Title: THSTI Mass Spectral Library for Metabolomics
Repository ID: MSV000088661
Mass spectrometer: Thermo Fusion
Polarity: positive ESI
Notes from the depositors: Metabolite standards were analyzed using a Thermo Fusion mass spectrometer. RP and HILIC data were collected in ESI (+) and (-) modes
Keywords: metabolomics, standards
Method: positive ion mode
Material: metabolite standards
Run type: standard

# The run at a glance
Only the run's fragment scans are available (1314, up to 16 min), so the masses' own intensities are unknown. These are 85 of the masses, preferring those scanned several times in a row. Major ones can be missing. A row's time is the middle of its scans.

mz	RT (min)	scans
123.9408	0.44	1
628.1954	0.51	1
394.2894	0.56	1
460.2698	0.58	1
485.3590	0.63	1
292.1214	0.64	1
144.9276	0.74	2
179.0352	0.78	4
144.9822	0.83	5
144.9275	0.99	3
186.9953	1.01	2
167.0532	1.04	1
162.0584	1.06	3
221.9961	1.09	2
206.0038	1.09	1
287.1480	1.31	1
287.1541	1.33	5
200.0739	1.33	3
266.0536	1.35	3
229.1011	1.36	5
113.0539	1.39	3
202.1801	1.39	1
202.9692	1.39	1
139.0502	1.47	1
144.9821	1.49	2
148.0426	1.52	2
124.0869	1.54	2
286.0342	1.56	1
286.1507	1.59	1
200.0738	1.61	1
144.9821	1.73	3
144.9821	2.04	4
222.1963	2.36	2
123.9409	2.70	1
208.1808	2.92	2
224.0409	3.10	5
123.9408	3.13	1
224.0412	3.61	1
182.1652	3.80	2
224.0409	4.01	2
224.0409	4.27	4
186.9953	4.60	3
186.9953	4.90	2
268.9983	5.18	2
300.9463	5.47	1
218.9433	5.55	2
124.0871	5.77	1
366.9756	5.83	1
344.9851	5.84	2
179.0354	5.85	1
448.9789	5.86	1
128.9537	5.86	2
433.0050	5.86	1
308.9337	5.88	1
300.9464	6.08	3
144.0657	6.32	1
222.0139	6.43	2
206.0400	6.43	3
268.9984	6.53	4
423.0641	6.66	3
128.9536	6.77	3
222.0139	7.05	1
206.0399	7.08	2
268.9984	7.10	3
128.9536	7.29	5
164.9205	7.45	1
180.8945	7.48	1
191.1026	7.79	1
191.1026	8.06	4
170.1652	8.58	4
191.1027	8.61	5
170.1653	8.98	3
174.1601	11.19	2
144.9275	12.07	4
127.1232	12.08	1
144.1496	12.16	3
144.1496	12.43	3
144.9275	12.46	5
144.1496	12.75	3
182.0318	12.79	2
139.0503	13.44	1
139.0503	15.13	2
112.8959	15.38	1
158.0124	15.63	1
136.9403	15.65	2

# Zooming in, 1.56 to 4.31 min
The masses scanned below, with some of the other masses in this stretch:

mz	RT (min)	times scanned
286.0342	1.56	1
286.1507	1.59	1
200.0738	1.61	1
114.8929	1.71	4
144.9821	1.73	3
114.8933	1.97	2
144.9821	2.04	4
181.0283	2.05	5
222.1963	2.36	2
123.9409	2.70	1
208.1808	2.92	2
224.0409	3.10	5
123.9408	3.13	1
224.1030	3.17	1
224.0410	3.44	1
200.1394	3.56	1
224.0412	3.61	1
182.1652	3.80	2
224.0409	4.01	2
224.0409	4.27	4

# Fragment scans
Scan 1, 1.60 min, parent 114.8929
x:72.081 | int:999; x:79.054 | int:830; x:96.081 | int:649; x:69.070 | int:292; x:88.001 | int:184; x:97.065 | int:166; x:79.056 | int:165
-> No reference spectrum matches. No confident formula.

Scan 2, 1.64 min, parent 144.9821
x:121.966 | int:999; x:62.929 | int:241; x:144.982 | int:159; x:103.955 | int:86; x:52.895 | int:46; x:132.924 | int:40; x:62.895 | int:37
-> Likely inorganic or metal-containing ion.

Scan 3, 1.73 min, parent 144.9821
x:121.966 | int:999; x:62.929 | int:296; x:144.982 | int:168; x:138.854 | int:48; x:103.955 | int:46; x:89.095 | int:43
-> Likely inorganic or metal-containing ion.

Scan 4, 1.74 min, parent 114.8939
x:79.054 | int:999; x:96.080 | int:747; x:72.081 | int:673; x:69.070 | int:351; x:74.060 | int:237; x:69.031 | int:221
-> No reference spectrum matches. No confident formula.

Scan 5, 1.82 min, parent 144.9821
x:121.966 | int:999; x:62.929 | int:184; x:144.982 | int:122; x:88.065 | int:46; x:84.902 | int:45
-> Likely inorganic or metal-containing ion.

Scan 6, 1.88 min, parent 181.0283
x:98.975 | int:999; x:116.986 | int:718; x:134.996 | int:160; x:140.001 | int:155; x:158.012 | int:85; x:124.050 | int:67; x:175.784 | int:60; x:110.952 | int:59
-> Likely calcium adduct ion: CaC6H9N2O2+.

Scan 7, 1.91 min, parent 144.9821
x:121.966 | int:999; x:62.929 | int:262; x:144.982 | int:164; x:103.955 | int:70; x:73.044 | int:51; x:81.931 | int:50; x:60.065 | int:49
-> Likely inorganic or metal-containing ion.

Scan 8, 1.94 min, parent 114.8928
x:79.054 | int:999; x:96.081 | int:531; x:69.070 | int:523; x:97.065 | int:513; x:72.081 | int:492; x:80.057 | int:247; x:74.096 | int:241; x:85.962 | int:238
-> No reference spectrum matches. No confident formula.

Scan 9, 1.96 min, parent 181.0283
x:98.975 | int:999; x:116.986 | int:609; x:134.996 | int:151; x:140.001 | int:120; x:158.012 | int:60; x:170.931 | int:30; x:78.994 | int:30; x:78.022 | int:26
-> Likely calcium adduct ion: CaC6H9N2O2+.

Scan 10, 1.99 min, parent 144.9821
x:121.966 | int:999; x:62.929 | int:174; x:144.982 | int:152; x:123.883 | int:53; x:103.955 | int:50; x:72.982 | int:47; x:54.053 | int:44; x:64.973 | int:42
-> Likely inorganic or metal-containing ion.

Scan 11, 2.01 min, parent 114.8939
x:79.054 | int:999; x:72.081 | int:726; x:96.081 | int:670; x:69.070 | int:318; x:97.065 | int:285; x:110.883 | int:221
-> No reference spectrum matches. No confident formula.

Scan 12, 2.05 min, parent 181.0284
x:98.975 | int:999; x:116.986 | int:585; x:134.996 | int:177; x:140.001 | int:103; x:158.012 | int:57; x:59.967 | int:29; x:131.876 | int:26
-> Likely calcium adduct ion: CaC6H9N2O2+.

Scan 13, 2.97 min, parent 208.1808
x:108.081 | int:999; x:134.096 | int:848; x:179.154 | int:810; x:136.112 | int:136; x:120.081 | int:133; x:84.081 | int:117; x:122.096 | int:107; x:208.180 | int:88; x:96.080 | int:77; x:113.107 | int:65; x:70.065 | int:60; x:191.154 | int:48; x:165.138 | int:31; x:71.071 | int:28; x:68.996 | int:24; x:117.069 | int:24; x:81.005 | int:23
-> The ion is C12H22N3+.
Fragment ions: 70.065: C4H8N+; 84.081: C5H10N+; 96.080: C6H10N+; 108.081: C7H10N+; 113.107: C6H13N2+ (C6H9N lost); 120.081: C8H10N+ (C4H12N2 lost); 122.096: C8H12N+ (C4H10N2 lost); 134.096: C9H12N+ (C3H10N2 lost); 136.112: C9H14N+ (C3H8N2 lost); 179.154: C11H19N2+ (CH3N lost); 191.154: C12H19N2+ (NH3 lost); 208.180: C12H22N3+ (precursor)

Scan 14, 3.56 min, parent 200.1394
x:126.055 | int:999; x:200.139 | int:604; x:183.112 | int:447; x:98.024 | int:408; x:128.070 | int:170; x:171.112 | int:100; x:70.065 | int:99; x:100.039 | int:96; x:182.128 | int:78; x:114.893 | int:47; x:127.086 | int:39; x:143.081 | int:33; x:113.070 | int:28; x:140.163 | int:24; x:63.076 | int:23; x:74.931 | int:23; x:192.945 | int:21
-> Best ion formula, uncertain: C9H18N3O2+.
Fragment ions: 70.065: C4H8N+; 98.024: C4H4NO2+; 100.039: C4H6NO2+; 126.055: C6H8NO2+ (C3H10N2 lost); 128.070: C6H10NO2+ (C3H8N2 lost); 171.112: C8H15N2O2+ (CH3N lost); 182.128: C9H16N3O+ (H2O lost); 183.112: C9H15N2O2+ (NH3 lost); 200.139: C9H18N3O2+ (precursor)

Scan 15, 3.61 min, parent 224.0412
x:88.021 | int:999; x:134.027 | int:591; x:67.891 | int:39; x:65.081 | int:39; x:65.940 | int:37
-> The ion is C7H14NO3S2+. Class: Carboxylic acids and derivatives.
Fragment ions: 88.021: C3H6NS+; 134.027: C4H8NO2S+ (C3H6OS lost)

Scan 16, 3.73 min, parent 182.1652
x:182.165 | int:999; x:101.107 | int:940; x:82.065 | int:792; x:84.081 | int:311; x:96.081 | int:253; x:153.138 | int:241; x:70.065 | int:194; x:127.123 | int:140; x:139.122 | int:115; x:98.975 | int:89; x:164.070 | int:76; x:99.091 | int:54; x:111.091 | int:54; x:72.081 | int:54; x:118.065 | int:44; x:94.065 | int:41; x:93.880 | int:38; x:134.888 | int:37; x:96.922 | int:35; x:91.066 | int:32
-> C10H20N3+; most likely C10H19N3 as [M+H]+. No structure assigned.
Fragment ions: 70.065: C4H8N+; 72.081: C4H10N+; 82.065: C5H8N+; 84.081: C5H10N+ (C5H10N2 lost); 94.065: C6H8N+ (C4H12N2 lost); 96.081: C6H10N+ (C4H10N2 lost); 99.091: C5H11N2+ (C5H9N lost); 101.107: C5H13N2+ (C5H7N lost); 111.091: C6H11N2+ (C4H9N lost); 127.123: C7H15N2+ (C3H5N lost); 139.122: C8H15N2+ (C2H5N lost); 153.138: C9H17N2+ (CH3N lost); 182.165: C10H20N3+ (precursor)

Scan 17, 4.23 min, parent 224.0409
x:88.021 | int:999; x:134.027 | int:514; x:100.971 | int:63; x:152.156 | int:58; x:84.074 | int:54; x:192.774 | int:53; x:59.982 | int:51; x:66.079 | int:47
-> C7H14NO3S2+; most likely C7H13NO3S2 as [M+H]+. No structure assigned. Class: Carboxylic acids and derivatives.
Fragment ions: 88.021: C3H6NS+; 134.027: C4H8NO2S+ (C3H6OS lost)

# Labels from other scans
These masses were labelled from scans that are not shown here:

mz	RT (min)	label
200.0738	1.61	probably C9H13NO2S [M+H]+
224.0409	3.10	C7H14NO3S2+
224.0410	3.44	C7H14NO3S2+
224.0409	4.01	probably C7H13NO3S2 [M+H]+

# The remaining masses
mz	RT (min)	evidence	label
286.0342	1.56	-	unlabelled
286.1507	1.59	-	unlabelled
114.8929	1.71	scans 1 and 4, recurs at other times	unlabelled (perhaps background, or a peak's tail)
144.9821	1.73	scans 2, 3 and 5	probably an inorganic or metal-containing ion
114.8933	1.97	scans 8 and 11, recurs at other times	unlabelled (perhaps background, or a peak's tail)
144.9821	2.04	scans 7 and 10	probably an inorganic or metal-containing ion
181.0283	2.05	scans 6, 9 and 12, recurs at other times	probably a calcium adduct ion (perhaps background, or a peak's tail)
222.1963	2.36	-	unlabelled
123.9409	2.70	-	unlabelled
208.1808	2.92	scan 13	C12H22N3+
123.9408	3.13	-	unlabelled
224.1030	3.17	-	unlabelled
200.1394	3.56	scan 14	tentatively C9H18N3O2+
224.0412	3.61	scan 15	C7H14NO3S2+
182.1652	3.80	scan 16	probably C10H19N3 [M+H]+
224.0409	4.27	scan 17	probably C7H13NO3S2 [M+H]+